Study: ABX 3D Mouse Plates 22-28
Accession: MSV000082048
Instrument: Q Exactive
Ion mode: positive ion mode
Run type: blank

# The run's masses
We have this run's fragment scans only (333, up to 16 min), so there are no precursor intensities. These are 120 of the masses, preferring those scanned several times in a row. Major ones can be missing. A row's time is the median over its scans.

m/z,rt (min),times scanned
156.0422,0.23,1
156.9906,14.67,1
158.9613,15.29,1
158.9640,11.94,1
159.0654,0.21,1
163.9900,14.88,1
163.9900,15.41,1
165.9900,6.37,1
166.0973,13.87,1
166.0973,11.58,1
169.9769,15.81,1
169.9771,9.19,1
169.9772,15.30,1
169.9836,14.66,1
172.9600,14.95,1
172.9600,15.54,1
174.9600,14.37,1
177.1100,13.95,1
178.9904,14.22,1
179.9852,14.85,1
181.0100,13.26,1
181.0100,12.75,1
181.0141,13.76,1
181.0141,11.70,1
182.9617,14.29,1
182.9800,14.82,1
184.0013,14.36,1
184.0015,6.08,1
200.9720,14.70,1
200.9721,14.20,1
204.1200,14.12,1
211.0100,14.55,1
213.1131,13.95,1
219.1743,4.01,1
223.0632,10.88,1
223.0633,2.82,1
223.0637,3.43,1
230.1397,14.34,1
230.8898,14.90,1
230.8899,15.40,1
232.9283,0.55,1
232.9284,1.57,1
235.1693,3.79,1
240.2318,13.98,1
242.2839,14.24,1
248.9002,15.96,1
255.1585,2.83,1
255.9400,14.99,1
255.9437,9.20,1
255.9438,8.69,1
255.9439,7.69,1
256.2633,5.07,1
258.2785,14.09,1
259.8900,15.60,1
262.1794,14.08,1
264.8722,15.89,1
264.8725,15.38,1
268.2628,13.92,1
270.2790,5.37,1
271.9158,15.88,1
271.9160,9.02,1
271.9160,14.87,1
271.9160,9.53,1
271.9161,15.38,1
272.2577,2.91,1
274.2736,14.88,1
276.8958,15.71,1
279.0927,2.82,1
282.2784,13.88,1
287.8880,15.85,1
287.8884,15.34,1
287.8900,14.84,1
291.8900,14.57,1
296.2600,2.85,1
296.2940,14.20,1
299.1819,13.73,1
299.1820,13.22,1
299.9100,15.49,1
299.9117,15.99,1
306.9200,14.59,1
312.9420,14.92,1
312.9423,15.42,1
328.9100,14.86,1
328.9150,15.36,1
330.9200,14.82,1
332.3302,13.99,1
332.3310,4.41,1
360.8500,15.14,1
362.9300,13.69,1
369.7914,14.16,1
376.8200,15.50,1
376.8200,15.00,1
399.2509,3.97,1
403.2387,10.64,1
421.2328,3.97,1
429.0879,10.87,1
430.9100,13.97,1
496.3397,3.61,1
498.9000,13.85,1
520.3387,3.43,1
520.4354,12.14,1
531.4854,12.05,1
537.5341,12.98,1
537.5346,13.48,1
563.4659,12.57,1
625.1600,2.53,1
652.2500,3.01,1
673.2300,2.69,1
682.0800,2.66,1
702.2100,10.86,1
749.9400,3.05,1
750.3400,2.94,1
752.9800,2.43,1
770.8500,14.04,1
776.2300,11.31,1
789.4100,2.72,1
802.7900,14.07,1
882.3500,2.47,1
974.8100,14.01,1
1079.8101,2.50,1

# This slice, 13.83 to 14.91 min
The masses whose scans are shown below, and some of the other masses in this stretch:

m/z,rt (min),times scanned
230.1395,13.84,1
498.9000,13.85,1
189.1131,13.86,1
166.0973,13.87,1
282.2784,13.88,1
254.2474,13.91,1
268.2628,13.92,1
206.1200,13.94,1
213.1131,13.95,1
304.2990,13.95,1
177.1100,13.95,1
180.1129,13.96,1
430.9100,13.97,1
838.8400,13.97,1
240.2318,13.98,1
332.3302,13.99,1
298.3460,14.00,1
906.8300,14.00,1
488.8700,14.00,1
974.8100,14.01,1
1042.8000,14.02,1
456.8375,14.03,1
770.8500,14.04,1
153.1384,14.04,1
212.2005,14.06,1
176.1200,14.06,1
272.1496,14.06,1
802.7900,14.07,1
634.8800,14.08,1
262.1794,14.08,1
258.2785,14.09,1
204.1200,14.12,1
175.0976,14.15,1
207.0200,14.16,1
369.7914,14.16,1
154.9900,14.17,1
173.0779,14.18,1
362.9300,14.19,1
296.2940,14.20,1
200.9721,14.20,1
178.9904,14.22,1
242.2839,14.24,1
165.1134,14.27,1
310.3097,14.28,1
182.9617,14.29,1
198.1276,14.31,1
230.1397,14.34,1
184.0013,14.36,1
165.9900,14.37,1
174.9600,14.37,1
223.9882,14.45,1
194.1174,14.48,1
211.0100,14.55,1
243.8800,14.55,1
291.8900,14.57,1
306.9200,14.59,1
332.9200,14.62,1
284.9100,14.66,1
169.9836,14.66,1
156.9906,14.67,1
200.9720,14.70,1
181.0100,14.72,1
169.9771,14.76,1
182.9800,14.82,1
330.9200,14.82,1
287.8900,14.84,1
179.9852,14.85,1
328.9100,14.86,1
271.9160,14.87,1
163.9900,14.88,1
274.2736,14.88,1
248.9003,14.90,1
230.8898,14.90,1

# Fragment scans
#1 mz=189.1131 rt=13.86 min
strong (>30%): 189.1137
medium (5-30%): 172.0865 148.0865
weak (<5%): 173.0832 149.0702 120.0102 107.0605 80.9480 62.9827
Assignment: Composition C10H13N4+; not identified further.
Peak assignments: 107.0605 C6H7N2+ loss of C4H6N2; 148.0865 C8H10N3+ loss of C2H3N; 172.0865 C10H10N3+ loss of NH3; 173.0832 C9H9N4+ loss of CH4; 189.1137 precursor

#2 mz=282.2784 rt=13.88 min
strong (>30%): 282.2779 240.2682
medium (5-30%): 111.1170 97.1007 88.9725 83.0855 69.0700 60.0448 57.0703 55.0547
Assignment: Composition C18H36NO+; not identified further.
Candidates, with the chance of each: N-[(E)-hexadec-2-enyl]acetamide, CCCCCCCCCCCCCC=CCNC(C)=O as [M+H]+: 0.27; N-[(2S,3R)-3-hydroxyhexadecan-2-yl]acetamide, CCCCCCCCCCCCCC(O)C(C)NC(C)=O as [M+H-H2O]+: 0.08; not listed: 0.65
Peak assignments: 55.0547 C4H7+; 57.0703 C4H9+; 60.0448 C2H6NO+; 69.0700 C5H9+; 83.0855 C6H11+; 97.1007 C7H13+; 111.1170 C8H15+; 240.2682 C16H34N+ loss of C2H2O; 282.2779 precursor

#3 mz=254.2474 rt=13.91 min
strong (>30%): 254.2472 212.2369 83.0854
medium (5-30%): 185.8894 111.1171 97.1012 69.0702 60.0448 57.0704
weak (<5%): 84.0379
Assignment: Composition C16H32NO+; not identified further.
Candidates, with the chance of each: N-[(Z)-tetradec-9-enyl]acetamide, CCCCC=CCCCCCCCCNC(C)=O as [M+H]+: 0.16; N-(3-hydroxytetradecan-2-yl)acetamide, CCCCCCCCCCCC(O)C(C)NC(C)=O as [M+H-H2O]+: 0.11; not listed: 0.73
Peak assignments: 57.0704 C4H9+; 60.0448 C2H6NO+; 69.0702 C5H9+; 83.0854 C6H11+; 97.1012 C7H13+; 111.1171 C8H15+; 212.2369 C14H30N+ loss of C2H2O; 254.2472 precursor

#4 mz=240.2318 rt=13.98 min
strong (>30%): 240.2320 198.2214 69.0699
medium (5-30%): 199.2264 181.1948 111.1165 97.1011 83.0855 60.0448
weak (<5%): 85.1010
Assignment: Composition C15H30NO+; not identified further.
Peak assignments: 60.0448 C2H6NO+; 69.0699 C5H9+; 83.0855 C6H11+; 85.1010 C6H13+; 97.1011 C7H13+; 111.1165 C8H15+; 181.1948 C13H25+ loss of C2H5NO; 198.2214 C13H28N+ loss of C2H2O; 240.2320 precursor

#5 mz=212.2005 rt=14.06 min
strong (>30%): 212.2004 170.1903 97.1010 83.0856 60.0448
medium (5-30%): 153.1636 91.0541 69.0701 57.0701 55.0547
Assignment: Composition C13H26NO+; not identified further.
Peak assignments: 55.0547 C4H7+; 57.0701 C4H9+; 60.0448 C2H6NO+; 69.0701 C5H9+; 83.0856 C6H11+; 91.0541 C7H7+; 97.1010 C7H13+; 153.1636 C11H21+ loss of C2H5NO; 170.1903 C11H24N+ loss of C2H2O; 212.2004 precursor

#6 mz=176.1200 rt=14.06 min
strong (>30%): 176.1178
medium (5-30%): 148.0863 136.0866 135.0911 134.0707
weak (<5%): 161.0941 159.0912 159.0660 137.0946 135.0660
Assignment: Composition C10H14N3+; not identified further.
Peak assignments: 134.0707 C7H8N3+ loss of C3H6; 135.0911 C8H11N2+ loss of C2H3N; 136.0866 C7H10N3+ loss of C3H4; 137.0946 C7H11N3+•; 148.0863 C8H10N3+ loss of C2H4; 159.0912 C10H11N2+ loss of NH3; 161.0941 C9H11N3+•; 176.1178 precursor

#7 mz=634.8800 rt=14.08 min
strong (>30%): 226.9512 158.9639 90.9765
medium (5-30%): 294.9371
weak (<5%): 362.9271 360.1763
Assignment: Likely salt cluster ion.

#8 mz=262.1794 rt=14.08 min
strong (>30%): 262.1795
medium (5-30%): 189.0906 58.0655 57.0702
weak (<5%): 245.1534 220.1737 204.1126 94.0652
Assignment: Composition C16H24NO2+; not identified further.
Peak assignments: 57.0702 C4H9+; 58.0655 C3H8N+; 94.0652 C6H8N+; 189.0906 C12H13O2+ loss of C4H11N; 245.1534 C16H21O2+ loss of NH3; 262.1795 precursor

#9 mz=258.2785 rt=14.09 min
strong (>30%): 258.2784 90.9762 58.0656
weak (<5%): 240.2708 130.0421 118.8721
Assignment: Composition C16H36NO+; not identified further.
Peak assignments: 58.0656 C3H8N+; 258.2784 precursor

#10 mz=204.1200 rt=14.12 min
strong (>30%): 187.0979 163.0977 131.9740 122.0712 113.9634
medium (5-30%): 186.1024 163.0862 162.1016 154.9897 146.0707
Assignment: No annotation.

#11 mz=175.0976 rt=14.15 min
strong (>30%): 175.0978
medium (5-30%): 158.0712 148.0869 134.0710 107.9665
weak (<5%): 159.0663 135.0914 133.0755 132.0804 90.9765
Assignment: Composition C9H11N4+; not identified further.
Peak assignments: 133.0755 C8H9N2+ loss of CH2N2; 134.0710 C7H8N3+ loss of C2H3N; 135.0914 C8H11N2+ loss of CN2; 148.0869 C8H10N3+ loss of HCN; 158.0712 C9H8N3+ loss of NH3; 159.0663 C8H7N4+ loss of CH4; 175.0978 precursor

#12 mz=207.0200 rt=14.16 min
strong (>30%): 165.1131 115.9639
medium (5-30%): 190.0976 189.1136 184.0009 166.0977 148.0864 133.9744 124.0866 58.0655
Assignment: Unassigned.

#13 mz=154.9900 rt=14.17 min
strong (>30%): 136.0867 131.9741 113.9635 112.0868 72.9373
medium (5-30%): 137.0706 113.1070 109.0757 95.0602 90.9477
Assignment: Likely iron adduct ion: FeC4H7N2O+. This scan alone may not settle the call.

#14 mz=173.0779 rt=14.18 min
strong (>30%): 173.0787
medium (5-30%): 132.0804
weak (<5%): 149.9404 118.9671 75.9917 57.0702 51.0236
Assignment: Likely inorganic or metal-containing ion. This scan alone may not settle the call.

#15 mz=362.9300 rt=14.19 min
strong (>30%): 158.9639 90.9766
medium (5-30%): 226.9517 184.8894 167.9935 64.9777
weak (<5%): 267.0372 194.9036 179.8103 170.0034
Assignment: Likely salt cluster ion.

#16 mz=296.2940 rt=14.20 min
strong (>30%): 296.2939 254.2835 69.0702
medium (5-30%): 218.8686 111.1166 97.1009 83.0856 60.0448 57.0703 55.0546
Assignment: Composition C19H38NO+; not identified further. This scan alone may not settle the call.
Peak assignments: 55.0546 C4H7+; 57.0703 C4H9+; 60.0448 C2H6NO+; 69.0702 C5H9+; 83.0856 C6H11+; 97.1009 C7H13+; 111.1166 C8H15+; 254.2835 C17H36N+ loss of C2H2O; 296.2939 precursor

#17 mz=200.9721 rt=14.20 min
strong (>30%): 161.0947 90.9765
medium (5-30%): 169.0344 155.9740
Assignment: Likely inorganic or metal-containing ion.

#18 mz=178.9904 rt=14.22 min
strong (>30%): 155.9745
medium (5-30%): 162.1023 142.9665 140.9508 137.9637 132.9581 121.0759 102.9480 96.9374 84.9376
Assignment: Likely inorganic or metal-containing ion.

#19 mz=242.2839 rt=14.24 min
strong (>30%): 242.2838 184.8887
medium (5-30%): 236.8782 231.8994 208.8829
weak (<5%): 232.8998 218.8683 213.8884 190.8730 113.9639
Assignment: Likely inorganic or metal-containing ion.

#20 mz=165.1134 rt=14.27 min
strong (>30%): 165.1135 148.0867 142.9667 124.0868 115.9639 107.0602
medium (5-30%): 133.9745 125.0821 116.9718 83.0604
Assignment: Ion formula probably C8H13N4+.
Peak assignments: 83.0604 C4H7N2+ loss of C4H6N2; 107.0602 C6H7N2+ loss of C2H6N2; 124.0868 C6H10N3+ loss of C2H3N; 125.0821 C5H9N4+ loss of C3H4; 148.0867 C8H10N3+ loss of NH3; 165.1135 precursor

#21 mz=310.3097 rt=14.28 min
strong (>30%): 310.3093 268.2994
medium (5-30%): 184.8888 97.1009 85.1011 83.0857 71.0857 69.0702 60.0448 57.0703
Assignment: Composition C20H40NO+; not identified further.
Peak assignments: 57.0703 C4H9+; 60.0448 C2H6NO+; 69.0702 C5H9+; 71.0857 C5H11+; 83.0857 C6H11+; 85.1011 C6H13+; 97.1009 C7H13+; 268.2994 C18H38N+ loss of C2H2O; 310.3093 precursor

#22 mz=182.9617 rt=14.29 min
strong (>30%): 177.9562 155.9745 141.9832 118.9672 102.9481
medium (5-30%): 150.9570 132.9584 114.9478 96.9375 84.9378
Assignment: Likely inorganic or metal-containing ion.

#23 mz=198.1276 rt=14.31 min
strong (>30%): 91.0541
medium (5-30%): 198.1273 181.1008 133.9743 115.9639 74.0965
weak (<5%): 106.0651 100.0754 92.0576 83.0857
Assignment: Composition C14H16N+; not identified further. Likely class: Benzene and substituted derivatives.
Peak assignments: 91.0541 C7H7+; 181.1008 C14H13+ loss of NH3; 198.1273 precursor

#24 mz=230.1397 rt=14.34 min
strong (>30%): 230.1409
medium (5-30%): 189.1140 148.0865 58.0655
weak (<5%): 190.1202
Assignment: Composition C12H16N5+; not identified further.
Peak assignments: 58.0655 C3H8N+; 148.0865 C8H10N3+ loss of C4H6N2; 189.1140 C10H13N4+ loss of C2H3N; 230.1409 precursor

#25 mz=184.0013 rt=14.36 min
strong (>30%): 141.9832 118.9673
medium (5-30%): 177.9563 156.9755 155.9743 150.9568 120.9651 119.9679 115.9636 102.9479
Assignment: Likely inorganic or metal-containing ion.

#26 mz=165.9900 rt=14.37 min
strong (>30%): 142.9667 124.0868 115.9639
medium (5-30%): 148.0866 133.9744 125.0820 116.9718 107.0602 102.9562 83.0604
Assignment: Likely inorganic or metal-containing ion.

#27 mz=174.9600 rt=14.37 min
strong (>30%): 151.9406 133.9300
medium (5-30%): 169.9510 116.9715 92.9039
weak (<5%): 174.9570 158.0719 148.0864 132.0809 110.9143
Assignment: Likely inorganic or metal-containing ion. This scan alone may not settle the call.

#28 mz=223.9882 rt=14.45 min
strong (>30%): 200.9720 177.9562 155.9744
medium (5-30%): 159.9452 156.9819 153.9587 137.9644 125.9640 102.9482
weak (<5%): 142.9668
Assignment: Likely inorganic or metal-containing ion.

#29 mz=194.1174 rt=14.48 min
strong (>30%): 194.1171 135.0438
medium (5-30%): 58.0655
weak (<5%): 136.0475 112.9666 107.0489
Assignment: [M]+ of C11H16NO2; a weak lead is (4-carboxyphenyl)methyl-trimethylazanium, C[N+](C)(C)Cc1ccc(C(=O)O)cc1 or something close to it.
Candidates for C11H16NO2 [M]+, with the chance of each: (4-carboxyphenyl)methyl-trimethylazanium, C[N+](C)(C)Cc1ccc(C(=O)O)cc1: 0.35; (3-carboxyphenyl)methyl-trimethylazanium, C[N+](C)(C)Cc1cccc(C(=O)O)c1: 0.06; not listed: 0.59
Peak assignments: 58.0655 C3H8N+; 135.0438 C8H7O2+ loss of C3H9N; 194.1171 precursor

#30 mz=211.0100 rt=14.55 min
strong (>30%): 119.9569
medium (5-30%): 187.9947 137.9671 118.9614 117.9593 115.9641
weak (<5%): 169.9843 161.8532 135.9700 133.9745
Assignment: Likely inorganic or metal-containing ion.

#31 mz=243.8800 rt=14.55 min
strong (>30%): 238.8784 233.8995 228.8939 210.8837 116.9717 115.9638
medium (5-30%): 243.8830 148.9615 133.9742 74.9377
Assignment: Likely inorganic or metal-containing ion.

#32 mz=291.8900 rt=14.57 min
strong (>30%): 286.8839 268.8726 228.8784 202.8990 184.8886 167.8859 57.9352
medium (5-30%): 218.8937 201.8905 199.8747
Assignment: Likely inorganic or metal-containing ion.

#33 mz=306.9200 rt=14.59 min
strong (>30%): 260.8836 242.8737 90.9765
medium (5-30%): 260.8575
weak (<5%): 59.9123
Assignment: Likely inorganic or metal-containing ion.

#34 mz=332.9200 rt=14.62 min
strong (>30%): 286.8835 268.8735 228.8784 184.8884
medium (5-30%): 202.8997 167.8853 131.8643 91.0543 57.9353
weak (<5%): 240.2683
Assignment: Likely inorganic or metal-containing ion.

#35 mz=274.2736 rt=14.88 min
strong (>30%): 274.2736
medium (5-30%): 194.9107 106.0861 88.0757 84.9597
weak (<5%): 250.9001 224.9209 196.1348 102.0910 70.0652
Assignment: [M+H]+ of C16H35NO2; a weak lead is Lauryldiethanolamine, CCCCCCCCCCCCN(CCO)CCO or something close to it.

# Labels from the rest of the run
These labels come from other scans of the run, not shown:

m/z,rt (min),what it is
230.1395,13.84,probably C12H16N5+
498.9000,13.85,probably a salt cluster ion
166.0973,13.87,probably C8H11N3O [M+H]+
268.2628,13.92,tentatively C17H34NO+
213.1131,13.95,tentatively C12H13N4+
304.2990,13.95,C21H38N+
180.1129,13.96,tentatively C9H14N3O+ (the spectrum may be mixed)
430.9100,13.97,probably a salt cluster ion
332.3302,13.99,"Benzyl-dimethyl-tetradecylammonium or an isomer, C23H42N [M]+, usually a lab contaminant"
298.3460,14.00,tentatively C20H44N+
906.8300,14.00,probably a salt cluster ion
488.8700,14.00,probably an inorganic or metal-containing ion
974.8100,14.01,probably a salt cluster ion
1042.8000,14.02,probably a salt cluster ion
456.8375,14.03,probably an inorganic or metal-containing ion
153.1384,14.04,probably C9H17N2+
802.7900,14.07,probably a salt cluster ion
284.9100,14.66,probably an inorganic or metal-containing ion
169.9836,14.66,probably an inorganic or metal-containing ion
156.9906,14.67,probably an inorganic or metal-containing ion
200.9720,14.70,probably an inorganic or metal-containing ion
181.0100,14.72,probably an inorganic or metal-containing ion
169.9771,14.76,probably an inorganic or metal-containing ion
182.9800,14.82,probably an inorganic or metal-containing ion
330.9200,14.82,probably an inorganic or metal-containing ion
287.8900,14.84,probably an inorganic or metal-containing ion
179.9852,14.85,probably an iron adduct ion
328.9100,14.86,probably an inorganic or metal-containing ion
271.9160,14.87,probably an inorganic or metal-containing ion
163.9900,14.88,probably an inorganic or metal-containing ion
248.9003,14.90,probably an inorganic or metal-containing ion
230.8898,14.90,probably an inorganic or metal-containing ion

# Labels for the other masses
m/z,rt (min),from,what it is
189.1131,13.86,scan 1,C10H13N4+
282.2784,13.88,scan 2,C18H36NO+
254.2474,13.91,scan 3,C16H32NO+
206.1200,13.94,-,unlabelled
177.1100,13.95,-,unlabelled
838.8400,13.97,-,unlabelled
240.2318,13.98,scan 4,C15H30NO+
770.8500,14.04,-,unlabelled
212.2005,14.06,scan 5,C13H26NO+
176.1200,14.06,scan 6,C10H14N3+
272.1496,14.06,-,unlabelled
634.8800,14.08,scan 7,probably a salt cluster ion
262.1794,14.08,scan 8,C16H24NO2+
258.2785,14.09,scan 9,C16H36NO+
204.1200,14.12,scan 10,unlabelled
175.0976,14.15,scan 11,C9H11N4+
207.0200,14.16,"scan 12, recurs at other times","unlabelled (perhaps background, or a peak's tail)"
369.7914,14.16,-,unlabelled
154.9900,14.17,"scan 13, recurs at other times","probably an iron adduct ion (perhaps background, or a peak's tail)"
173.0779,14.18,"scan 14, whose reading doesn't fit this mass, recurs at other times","unlabelled (perhaps background, or a peak's tail)"
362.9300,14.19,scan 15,probably a salt cluster ion
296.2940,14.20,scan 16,probably C19H38NO+
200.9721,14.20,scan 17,probably an inorganic or metal-containing ion
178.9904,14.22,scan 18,probably an inorganic or metal-containing ion
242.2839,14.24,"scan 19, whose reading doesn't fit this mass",unlabelled
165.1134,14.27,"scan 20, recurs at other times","tentatively C8H13N4+ (perhaps background, or a peak's tail)"
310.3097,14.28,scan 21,C20H40NO+
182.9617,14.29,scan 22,probably an inorganic or metal-containing ion
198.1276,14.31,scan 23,C14H16N+
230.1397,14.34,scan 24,C12H16N5+
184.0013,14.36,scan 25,probably an inorganic or metal-containing ion
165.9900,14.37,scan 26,probably an inorganic or metal-containing ion
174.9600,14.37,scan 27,probably an inorganic or metal-containing ion
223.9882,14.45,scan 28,probably an inorganic or metal-containing ion
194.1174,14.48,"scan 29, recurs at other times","tentatively (4-carboxyphenyl)methyl-trimethylazanium or an isomer, C11H16NO2 [M]+, usually a lab contaminant (perhaps background, or a peak's tail)"
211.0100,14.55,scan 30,probably an inorganic or metal-containing ion
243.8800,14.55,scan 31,probably an inorganic or metal-containing ion
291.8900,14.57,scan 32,probably an inorganic or metal-containing ion
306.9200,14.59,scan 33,probably an inorganic or metal-containing ion
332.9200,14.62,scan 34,probably an inorganic or metal-containing ion
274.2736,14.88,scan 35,"tentatively Lauryldiethanolamine or an isomer, C16H35NO2 [M+H]+, usually a lab contaminant"